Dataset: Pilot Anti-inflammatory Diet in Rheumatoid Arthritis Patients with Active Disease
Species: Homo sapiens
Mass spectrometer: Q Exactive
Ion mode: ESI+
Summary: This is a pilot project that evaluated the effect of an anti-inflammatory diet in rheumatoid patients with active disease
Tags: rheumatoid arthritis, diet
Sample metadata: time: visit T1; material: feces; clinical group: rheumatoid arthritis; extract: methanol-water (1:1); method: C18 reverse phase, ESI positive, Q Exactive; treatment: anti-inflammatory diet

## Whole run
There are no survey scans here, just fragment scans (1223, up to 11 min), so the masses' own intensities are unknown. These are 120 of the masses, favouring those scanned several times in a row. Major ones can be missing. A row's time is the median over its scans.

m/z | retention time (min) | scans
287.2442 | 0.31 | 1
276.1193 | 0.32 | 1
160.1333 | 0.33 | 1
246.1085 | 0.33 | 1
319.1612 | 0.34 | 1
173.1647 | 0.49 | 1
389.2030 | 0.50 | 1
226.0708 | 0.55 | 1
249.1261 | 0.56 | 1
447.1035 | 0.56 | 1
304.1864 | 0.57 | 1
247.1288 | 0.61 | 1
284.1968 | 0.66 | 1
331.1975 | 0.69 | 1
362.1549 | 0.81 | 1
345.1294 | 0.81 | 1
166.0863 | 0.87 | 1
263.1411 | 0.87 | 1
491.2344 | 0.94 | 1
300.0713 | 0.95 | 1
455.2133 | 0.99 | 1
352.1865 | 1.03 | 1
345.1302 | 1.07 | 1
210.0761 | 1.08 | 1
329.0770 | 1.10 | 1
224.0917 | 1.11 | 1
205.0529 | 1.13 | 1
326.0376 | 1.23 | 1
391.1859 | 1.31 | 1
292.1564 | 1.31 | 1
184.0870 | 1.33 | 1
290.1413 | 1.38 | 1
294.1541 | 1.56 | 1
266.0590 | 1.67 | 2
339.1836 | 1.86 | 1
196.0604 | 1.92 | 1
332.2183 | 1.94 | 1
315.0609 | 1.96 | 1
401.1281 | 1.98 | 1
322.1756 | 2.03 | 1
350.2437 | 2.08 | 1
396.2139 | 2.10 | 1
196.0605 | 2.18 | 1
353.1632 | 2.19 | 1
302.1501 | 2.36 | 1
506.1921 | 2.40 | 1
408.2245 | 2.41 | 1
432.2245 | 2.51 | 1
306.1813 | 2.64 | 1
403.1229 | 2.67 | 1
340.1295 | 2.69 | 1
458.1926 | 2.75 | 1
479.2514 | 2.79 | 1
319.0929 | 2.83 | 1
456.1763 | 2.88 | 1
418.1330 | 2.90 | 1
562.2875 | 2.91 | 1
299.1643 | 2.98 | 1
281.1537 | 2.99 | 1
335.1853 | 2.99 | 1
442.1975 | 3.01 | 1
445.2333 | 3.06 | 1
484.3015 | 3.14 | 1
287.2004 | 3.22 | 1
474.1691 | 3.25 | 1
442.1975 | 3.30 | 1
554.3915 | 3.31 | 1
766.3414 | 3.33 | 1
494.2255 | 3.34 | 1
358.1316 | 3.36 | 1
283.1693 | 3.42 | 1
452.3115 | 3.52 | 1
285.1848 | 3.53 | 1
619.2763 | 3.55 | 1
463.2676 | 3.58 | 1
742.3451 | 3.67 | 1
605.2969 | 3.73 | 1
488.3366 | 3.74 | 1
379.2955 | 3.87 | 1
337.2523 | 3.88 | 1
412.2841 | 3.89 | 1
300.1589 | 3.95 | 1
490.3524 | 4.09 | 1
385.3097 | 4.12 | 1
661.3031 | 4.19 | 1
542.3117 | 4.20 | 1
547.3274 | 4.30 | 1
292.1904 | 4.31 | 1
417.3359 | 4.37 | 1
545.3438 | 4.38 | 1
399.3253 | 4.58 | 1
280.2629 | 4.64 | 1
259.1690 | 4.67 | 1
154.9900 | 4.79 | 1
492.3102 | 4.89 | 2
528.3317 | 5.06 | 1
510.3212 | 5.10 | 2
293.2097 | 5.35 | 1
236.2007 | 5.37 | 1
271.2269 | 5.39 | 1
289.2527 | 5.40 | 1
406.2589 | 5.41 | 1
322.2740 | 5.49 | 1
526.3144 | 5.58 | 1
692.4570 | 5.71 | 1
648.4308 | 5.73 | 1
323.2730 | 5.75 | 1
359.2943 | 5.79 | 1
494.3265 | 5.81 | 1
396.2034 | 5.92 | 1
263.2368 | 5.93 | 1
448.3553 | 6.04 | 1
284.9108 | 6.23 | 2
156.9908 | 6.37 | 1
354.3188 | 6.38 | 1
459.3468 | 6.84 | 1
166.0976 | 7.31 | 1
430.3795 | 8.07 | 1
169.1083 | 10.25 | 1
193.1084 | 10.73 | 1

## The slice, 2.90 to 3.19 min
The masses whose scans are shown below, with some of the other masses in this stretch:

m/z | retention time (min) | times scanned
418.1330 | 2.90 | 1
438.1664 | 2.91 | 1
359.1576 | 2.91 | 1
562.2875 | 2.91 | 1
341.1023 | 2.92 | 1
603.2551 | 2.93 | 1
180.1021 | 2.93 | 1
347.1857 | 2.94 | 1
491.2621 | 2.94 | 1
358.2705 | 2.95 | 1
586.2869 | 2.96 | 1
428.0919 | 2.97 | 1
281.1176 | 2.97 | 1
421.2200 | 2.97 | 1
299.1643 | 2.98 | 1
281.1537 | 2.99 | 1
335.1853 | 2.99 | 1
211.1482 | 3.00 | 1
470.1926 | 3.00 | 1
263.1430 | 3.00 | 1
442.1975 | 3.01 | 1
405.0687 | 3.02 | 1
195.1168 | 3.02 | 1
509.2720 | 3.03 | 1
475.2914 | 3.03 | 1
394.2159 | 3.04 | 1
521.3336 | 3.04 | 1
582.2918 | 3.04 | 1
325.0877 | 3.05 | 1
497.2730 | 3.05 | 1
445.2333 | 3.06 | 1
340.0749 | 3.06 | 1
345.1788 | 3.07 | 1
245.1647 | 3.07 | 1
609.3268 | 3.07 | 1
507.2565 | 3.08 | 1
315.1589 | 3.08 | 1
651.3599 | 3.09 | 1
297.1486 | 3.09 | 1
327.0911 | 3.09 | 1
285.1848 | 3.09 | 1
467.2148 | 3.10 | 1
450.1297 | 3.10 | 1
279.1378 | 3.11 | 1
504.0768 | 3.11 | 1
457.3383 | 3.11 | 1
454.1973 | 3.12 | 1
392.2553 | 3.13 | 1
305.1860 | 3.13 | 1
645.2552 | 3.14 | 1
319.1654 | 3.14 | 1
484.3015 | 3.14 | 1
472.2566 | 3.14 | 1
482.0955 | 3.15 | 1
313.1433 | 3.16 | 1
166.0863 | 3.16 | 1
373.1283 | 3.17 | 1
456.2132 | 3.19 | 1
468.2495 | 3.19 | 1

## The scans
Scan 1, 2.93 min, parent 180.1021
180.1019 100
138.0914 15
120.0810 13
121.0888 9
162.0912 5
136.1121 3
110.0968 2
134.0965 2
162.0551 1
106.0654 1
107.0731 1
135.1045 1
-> Ion formula C10H14NO2+; adduct and structure open.
Annotated peaks:
106.0654 C7H8N+
110.0968 C7H12N+
120.0810 C8H10N+
121.0888 C8H11N+•
134.0965 C9H12N+
136.1121 C9H14N+
138.0914 C8H12NO+
162.0912 C10H12NO+
180.1019 precursor

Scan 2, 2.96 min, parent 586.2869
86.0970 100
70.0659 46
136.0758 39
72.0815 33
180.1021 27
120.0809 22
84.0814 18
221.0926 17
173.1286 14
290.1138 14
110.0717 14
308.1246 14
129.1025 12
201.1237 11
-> Ion formula probably C29H40N5O8+.
Annotated peaks:
70.0659 C4H8N+
72.0815 C4H10N+
84.0814 C5H10N+
86.0970 C5H12N+
110.0717 C5H8N3+
120.0809 C8H10N+
129.1025 C6H13N2O+
136.0758 C8H10NO+
173.1286 C8H17N2O2+
180.1021 C10H14NO2+
201.1237 C9H17N2O3+
221.0926 C11H13N2O3+
290.1138 C14H16N3O4+
308.1246 C14H18N3O5+

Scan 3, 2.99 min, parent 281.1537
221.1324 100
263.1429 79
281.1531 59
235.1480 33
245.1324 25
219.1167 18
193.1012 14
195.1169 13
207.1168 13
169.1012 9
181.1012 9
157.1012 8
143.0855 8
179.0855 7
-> Ion formula C19H21O2+; adduct and structure open.
Annotated peaks:
143.0855 C11H11+
157.1012 C12H13+
169.1012 C13H13+
179.0855 C14H11+
181.1012 C14H13+
193.1012 C15H13+
195.1169 C15H15+
207.1168 C16H15+
219.1167 C17H15+
221.1324 C17H17+
235.1480 C18H19+
245.1324 C19H17+
263.1429 C19H19O+
281.1531 precursor

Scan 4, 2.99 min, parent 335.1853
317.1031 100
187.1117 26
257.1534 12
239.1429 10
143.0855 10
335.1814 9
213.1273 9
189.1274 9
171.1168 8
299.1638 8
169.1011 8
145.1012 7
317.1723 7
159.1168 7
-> Ion C19H27O5+, likely [M+H]+ of C19H26O5; structure open. Some main peaks are unassigned, so the spectrum may be mixed.

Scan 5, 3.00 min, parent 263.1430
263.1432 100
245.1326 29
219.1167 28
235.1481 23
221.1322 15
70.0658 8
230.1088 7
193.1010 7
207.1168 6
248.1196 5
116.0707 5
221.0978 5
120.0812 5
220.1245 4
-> Precursor loses H2O to 245.1326, CO to 235.1481, C2H2O to 221.1322. Small ions: 116.0707 C5H10NO2+. Ranked ion formulas (unconfirmed): C11H23N2O3S+, score 0.14.

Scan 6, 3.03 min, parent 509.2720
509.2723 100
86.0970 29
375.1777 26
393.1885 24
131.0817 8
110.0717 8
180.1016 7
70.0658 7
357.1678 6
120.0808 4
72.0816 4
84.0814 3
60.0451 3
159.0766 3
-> Small ions: 159.0766 C6H11N2O3+, 131.0817 C5H11N2O2+, 120.0808 C8H10N+, 110.0717 C5H8N3+, 86.0970 C5H12N+, 84.0814 C5H10N+, 70.0658 C4H8N+. Ranked ion formulas (unconfirmed): C23H37N6O7+, score 0.30.

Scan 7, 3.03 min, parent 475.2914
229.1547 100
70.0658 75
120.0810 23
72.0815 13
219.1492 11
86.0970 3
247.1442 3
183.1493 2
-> Ion formula C25H39N4O5+; adduct and structure open. Class: Polypeptides.
Annotated peaks:
70.0658 C4H8N+
72.0815 C4H10N+
120.0810 C8H10N+
219.1492 C13H19N2O+
229.1547 C11H21N2O3+

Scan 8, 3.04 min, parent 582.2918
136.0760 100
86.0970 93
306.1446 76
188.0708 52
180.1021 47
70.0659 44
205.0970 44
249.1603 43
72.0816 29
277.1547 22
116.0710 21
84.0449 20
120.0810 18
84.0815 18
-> Ion C30H40N5O7+, likely [M+H]+ of C30H39N5O7; structure open.
Chance of each structure for C30H39N5O7 [M+H]+:
CCC(C)C(NC(=O)C(N)Cc1ccc(O)cc1)C(=O)NC(C(=O)NC(Cc1c[nH]c2ccccc12)C(=O)O)C(C)O (in silico) (9%)
CC(C)CC(NC(=O)C(N)Cc1ccc(O)cc1)C(=O)NC(C(=O)NC(Cc1c[nH]c2ccccc12)C(=O)O)C(C)O (in silico) (6%)
not listed (85%)
Annotated peaks:
70.0659 C4H8N+
72.0816 C4H10N+
84.0449 C4H6NO+
84.0815 C5H10N+
86.0970 C5H12N+
116.0710 C5H10NO2+
120.0810 C8H10N+
136.0760 C8H10NO+
180.1021 C10H14NO2+
188.0708 C11H10NO2+
205.0970 C11H13N2O2+
249.1603 C14H21N2O2+
277.1547 C15H21N2O3+
306.1446 C15H20N3O4+

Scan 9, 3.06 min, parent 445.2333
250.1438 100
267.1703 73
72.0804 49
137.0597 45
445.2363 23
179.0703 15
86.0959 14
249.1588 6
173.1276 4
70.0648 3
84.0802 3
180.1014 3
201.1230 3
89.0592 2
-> Tentatively JBIR-94, COc1cc(CCC(=O)NCCCCNC(=O)CCc2ccc(O)c(OC)c2)ccc1O (C24H32N2O6, [M+H]+). Class: Phenols.
Chance of each structure for C24H32N2O6 [M+H]+:
JBIR-94, COc1cc(CCC(=O)NCCCCNC(=O)CCc2ccc(O)c(OC)c2)ccc1O (68%)
not listed (32%)
Annotated peaks:
72.0804 C4H10N+
86.0959 C5H12N+
137.0597 C8H9O2+
179.0703 C10H11O3+
250.1438 C14H20NO3+
267.1703 C14H23N2O3+
445.2363 precursor

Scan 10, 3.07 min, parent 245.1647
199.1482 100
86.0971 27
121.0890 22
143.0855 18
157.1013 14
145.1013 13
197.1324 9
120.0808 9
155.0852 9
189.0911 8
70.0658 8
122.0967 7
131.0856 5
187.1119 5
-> Ion formula probably C15H21N2O+. A better scan would help confirm this.

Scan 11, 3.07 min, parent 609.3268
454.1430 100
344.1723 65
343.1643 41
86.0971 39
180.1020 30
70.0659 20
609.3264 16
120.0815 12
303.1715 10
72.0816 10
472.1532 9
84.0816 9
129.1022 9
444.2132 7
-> Ion formula probably C33H45N4O7+. Class: Tetrapyrroles and derivatives. A better scan would help confirm this.
Annotated peaks:
70.0659 C4H8N+
72.0816 C4H10N+
84.0816 C5H10N+
86.0971 C5H12N+
120.0815 C8H10N+
129.1022 C6H13N2O+
180.1020 C10H14NO2+
303.1715 C17H23N2O3+
343.1643 C16H25NO7+•
344.1723 C19H24N2O4+•
444.2132 C23H30N3O6+
609.3264 precursor

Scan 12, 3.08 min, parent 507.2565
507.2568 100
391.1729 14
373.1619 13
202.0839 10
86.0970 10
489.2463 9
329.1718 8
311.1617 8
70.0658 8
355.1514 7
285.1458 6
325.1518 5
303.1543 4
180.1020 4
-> Precursor loses H2O to 489.2463. Small ions: 86.0970 C5H12N+.

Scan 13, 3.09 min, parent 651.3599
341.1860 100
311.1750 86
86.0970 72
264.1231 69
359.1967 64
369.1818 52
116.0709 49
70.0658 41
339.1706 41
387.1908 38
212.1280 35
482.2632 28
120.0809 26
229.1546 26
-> Ion formula probably C32H51N4O10+.
Annotated peaks:
70.0658 C4H8N+
86.0970 C5H12N+
116.0709 C5H10NO2+
120.0809 C8H10N+
212.1280 C11H18NO3+
229.1546 C11H21N2O3+
264.1231 C14H18NO4+
311.1750 C19H23N2O2+
339.1706 C20H23N2O3+
341.1860 C20H25N2O3+
359.1967 C20H27N2O4+
369.1818 C21H25N2O4+
387.1908 C21H27N2O5+
482.2632 C24H38N2O8+•

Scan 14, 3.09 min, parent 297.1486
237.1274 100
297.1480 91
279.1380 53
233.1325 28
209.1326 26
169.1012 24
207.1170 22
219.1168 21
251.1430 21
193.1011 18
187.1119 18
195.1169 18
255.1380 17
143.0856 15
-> Ion formula C19H21O3+; adduct and structure open.
Annotated peaks:
143.0856 C11H11+
169.1012 C13H13+
187.1119 C13H15O+
193.1011 C15H13+
195.1169 C15H15+
207.1170 C16H15+
209.1326 C16H17+
219.1168 C17H15+
233.1325 C18H17+
237.1274 C17H17O+
251.1430 C18H19O+
255.1380 C17H19O2+
279.1380 C19H19O2+
297.1480 precursor

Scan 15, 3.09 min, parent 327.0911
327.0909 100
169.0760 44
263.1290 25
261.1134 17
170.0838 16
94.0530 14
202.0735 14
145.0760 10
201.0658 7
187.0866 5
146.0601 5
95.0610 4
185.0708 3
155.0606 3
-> Ion C16H15N4O2S+, likely [M+H]+ of C16H14N4O2S; structure open.
Annotated peaks:
94.0530 C5H6N2+•
95.0610 C5H7N2+
145.0760 C9H9N2+
146.0601 C9H8NO+
170.0838 C11H10N2+•
185.0708 C11H9N2O+
187.0866 C11H11N2O+
201.0658 C11H9N2O2+
202.0735 C11H10N2O2+•
261.1134 C16H13N4+
263.1290 C16H15N4+
327.0909 precursor

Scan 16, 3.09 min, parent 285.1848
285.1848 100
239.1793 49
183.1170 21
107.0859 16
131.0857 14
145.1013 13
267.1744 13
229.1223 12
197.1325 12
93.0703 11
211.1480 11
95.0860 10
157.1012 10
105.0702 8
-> Ion formula C19H25O2+; adduct and structure open.
Annotated peaks:
93.0703 C7H9+
95.0860 C7H11+
105.0702 C8H9+
107.0859 C8H11+
131.0857 C10H11+
145.1013 C11H13+
157.1012 C12H13+
183.1170 C14H15+
197.1325 C15H17+
211.1480 C16H19+
229.1223 C15H17O2+
239.1793 C18H23+
267.1744 C19H23O+
285.1848 precursor

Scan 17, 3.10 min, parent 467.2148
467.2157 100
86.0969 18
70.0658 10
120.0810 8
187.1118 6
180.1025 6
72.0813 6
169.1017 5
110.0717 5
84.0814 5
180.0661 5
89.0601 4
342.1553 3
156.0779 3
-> Comes out with scan 9, and the two masses fit one molecule, C24H32N2O6, as [M+H]+ there and [M+Na]+ here. Tentatively JBIR-94, COc1cc(CCC(=O)NCCCCNC(=O)CCc2ccc(O)c(OC)c2)ccc1O (C24H32N2O6, [M+Na]+). Another ion of the same compound would help confirm this.
Annotated peaks:
70.0658 C4H8N+
72.0813 C4H10N+
84.0814 C5H10N+
86.0969 C5H12N+
120.0810 C8H10N+
156.0779 C9H11NNa+
169.1017 C13H13+
180.0661 C9H10NO3+
180.1025 C10H14NO2+
187.1118 C13H15O+
342.1553 C17H23N2NaO4+•
467.2157 precursor

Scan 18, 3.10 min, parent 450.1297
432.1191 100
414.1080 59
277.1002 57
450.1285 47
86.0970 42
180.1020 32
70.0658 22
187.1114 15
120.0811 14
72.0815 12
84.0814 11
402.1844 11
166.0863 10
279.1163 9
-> Precursor loses H2O to 432.1191. Small ions: 120.0811 C8H10N+, 86.0970 C5H12N+, 84.0814 C5H10N+, 72.0815 C4H10N+, 70.0658 C4H8N+.

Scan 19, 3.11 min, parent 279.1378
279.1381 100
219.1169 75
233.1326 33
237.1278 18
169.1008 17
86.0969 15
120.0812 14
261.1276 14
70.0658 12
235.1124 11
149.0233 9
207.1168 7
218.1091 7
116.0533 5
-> The ion is best explained as C19H19O2+.
Annotated peaks:
169.1008 C13H13+
207.1168 C16H15+
219.1169 C17H15+
233.1326 C18H17+
235.1124 C17H15O+
237.1278 C17H17O+
261.1276 C19H17O+
279.1381 precursor

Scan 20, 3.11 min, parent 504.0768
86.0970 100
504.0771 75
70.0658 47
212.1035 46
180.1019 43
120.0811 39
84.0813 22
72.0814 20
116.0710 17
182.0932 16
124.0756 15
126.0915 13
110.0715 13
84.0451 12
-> Ion C22H19N5NaO4S2+, likely [M+Na]+ of C22H19N5O4S2; structure open. Another ion of the same compound would help confirm this.
Annotated peaks:
70.0658 C4H8N+
72.0814 C4H10N+
84.0451 C4H6NO+
84.0813 C5H10N+
110.0715 C5H8N3+
116.0710 C5H10NO2+
120.0811 C8H10N+
124.0756 C7H10NO+
126.0915 C7H12NO+
180.1019 C10H14NO2+
182.0932 C8H12N3O2+
504.0771 precursor

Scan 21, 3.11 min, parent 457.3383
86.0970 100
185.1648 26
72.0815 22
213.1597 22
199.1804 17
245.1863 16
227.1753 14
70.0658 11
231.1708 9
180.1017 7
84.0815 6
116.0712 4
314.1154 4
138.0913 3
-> Ion C23H45N4O5+, likely [M+H]+ of C23H44N4O5; structure open.
Annotated peaks:
70.0658 C4H8N+
72.0815 C4H10N+
84.0815 C5H10N+
86.0970 C5H12N+
116.0712 C5H10NO2+
180.1017 C10H14NO2+
185.1648 C10H21N2O+
199.1804 C11H23N2O+
213.1597 C11H21N2O2+
227.1753 C12H23N2O2+
231.1708 C11H23N2O3+
245.1863 C12H25N2O3+

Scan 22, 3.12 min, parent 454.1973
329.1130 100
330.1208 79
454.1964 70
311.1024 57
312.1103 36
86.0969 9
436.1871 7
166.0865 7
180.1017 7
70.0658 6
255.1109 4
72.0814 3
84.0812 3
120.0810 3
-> Ion formula probably C24H28N3O6+. Another ion of the same compound would help confirm this.
Annotated peaks:
70.0658 C4H8N+
86.0969 C5H12N+
166.0865 C9H12NO2+
180.1017 C10H14NO2+
311.1024 C17H15N2O4+
312.1103 C17H16N2O4+•
329.1130 C17H17N2O5+
330.1208 C17H18N2O5+•
436.1871 C24H26N3O5+
454.1964 precursor

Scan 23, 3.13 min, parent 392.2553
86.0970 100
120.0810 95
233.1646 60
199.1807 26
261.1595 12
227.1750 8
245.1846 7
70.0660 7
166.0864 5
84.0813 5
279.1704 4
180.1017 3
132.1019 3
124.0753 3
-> Ion C21H34N3O4+, likely [M+H]+ of C21H33N3O4; structure open. Class: Polypeptides.
Chance of each structure for C21H33N3O4 [M+H]+:
Leu-Leu-Phe, CC(C)CC(N)C(=O)NC(CC(C)C)C(=O)NC(Cc1ccccc1)C(=O)O (14%)
Ile-Leu-Phe, CCC(C)C(N)C(=O)NC(CC(C)C)C(=O)NC(Cc1ccccc1)C(=O)O (5%)
Ile-Ile-Phe, CCC(C)C(N)C(=O)NC(C(=O)NC(Cc1ccccc1)C(=O)O)C(C)CC (4%)
Leu-Ile-Phe, CCC(C)C(NC(=O)C(N)CC(C)C)C(=O)NC(Cc1ccccc1)C(=O)O (3%)
not listed (74%)
Annotated peaks:
70.0660 C4H8N+
84.0813 C5H10N+
86.0970 C5H12N+
120.0810 C8H10N+
166.0864 C9H12NO2+
199.1807 C11H23N2O+
227.1750 C12H23N2O2+
233.1646 C14H21N2O+
261.1595 C15H21N2O2+

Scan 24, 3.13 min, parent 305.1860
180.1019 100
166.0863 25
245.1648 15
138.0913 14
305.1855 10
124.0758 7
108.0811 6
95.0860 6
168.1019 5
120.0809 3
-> Ion formula C17H25N2O3+; adduct and structure open.
Annotated peaks:
95.0860 C7H11+
108.0811 C7H10N+
124.0758 C7H10NO+
138.0913 C8H12NO+
166.0863 C9H12NO2+
168.1019 C9H14NO2+
180.1019 C10H14NO2+
245.1648 C15H21N2O+
305.1855 precursor

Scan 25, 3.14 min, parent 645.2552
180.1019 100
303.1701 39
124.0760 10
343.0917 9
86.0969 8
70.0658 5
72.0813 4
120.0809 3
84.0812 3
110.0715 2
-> Small ions: 124.0760 C7H10NO+, 86.0969 C5H12N+. Ranked ion formulas (unconfirmed): C34H37N4O9+, score 0.11.

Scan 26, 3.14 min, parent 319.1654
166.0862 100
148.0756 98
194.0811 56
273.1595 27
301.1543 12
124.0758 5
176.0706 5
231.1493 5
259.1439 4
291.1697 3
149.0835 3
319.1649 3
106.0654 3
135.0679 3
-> Ion formula C17H23N2O4+; adduct and structure open.
Annotated peaks:
124.0758 C7H10NO+
148.0756 C9H10NO+
166.0862 C9H12NO2+
176.0706 C10H10NO2+
194.0811 C10H12NO3+
231.1493 C14H19N2O+
273.1595 C16H21N2O2+
301.1543 C17H21N2O3+
319.1649 precursor

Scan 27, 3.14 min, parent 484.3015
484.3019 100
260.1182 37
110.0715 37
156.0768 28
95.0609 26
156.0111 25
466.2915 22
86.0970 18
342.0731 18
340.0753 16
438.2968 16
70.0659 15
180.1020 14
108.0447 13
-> Ion C24H42N3O7+, likely [M+H]+ of C24H41N3O7; structure open. A better scan would help confirm this.
Annotated peaks:
70.0659 C4H8N+
86.0970 C5H12N+
95.0609 C5H7N2+
108.0447 C6H6NO+
110.0715 C5H8N3+
156.0768 C6H10N3O2+
180.1020 C10H14NO2+
260.1182 C17H14N3+
438.2968 C23H40N3O5+
466.2915 C24H40N3O6+
484.3019 precursor

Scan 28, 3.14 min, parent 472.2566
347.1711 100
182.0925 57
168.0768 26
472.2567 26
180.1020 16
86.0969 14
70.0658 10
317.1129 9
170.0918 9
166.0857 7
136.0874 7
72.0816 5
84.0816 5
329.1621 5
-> Small ions: 168.0768 C7H10N3O2+, 136.0874 C7H10N3+, 86.0969 C5H12N+, 70.0658 C4H8N+.

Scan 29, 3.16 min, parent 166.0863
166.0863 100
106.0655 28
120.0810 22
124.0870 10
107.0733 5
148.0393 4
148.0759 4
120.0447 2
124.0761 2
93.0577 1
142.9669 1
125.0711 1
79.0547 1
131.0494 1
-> Ion C9H12NO2+, likely [M+H]+ of C9H11NO2; structure open.
Chance of each structure for C9H11NO2 [M+H]+:
3-(3-aminophenyl)propanoic acid, Nc1cccc(CCC(=O)O)c1 (23%)
3-(4-Aminophenyl)propionic acid, Nc1ccc(CCC(=O)O)cc1 (4%)
not listed (73%)
Annotated peaks:
106.0655 C7H8N+
107.0733 C7H9N+•
120.0447 C7H6NO+
120.0810 C8H10N+
124.0761 C7H10NO+
148.0759 C9H10NO+
166.0863 precursor

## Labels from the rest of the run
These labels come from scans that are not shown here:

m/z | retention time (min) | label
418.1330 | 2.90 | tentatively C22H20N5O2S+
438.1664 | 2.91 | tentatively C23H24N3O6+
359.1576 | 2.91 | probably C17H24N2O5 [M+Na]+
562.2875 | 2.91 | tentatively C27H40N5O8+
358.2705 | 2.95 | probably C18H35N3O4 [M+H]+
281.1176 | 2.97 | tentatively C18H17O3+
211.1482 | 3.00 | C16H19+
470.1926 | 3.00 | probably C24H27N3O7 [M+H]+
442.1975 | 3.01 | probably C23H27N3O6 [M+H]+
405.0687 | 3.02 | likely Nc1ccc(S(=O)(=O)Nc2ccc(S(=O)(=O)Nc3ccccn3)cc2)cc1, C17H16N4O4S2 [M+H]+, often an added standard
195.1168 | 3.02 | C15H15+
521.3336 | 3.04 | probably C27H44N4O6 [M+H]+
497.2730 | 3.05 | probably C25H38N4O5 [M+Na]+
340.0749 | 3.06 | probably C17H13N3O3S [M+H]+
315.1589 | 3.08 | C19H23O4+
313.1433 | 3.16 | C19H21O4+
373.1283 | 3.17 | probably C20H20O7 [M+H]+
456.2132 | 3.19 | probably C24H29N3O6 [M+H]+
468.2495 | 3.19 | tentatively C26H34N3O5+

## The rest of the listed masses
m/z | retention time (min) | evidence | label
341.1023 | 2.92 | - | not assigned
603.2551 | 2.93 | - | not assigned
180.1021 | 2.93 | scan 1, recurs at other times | C10H14NO2+ (perhaps background, or a peak's tail)
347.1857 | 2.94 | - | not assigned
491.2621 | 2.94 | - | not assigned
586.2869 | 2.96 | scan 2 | tentatively C29H40N5O8+
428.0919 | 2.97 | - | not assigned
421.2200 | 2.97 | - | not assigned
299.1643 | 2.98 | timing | probably [M+H-2H2O]+ of the molecule that gives 335.1853 (C19H26O5)
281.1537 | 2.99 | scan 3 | C19H21O2+
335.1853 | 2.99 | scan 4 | probably C19H26O5 [M+H]+ (the spectrum may be mixed)
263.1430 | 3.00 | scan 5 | not assigned
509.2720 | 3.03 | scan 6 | not assigned
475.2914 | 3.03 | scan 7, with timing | probably [M+H]+ of the molecule that gives 497.2730 (C25H38N4O5)
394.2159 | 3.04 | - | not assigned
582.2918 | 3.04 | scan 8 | probably C30H39N5O7 [M+H]+
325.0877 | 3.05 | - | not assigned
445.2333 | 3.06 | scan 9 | tentatively JBIR-94, C24H32N2O6 [M+H]+
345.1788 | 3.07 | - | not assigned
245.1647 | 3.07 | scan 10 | tentatively C15H21N2O+
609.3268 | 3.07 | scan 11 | tentatively C33H45N4O7+
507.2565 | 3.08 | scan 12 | not assigned
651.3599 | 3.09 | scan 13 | tentatively C32H51N4O10+
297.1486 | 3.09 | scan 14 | C19H21O3+
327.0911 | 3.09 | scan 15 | probably C16H14N4O2S [M+H]+
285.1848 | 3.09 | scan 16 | C19H25O2+
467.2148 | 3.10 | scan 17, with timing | probably [M+Na]+ of the molecule that gives 445.2333 (tentatively JBIR-94)
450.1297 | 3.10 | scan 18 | not assigned
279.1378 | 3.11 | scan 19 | C19H19O2+
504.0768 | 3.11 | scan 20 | probably C22H19N5O4S2 [M+Na]+
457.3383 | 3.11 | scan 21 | probably C23H44N4O5 [M+H]+
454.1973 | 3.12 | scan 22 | tentatively C24H28N3O6+
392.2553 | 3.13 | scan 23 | probably C21H33N3O4 [M+H]+
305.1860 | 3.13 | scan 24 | C17H25N2O3+
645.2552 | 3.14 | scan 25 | not assigned
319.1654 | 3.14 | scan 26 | C17H23N2O4+
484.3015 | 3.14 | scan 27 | probably C24H41N3O7 [M+H]+
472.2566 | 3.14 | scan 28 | not assigned
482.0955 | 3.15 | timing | probably [M+H]+ of the molecule that gives 504.0768 (C22H19N5O4S2)
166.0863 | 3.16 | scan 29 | probably C9H11NO2 [M+H]+

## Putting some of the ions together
- At 2.99 min, 2 masses probably come from one molecule, C19H26O5: 335.1853 [M+H]+ and 299.1643 [M+H-2H2O]+.
- At 3.05 min, 2 masses probably come from one molecule, C25H38N4O5: 497.2730 [M+Na]+ and 475.2914 [M+H]+.
- At 3.06 min, 2 masses probably come from one molecule, tentatively JBIR-94 (C24H32N2O6): 445.2333 [M+H]+ and 467.2148 [M+Na]+.
- At 3.11 min, 2 masses probably come from one molecule, C22H19N5O4S2: 504.0768 [M+Na]+ and 482.0955 [M+H]+.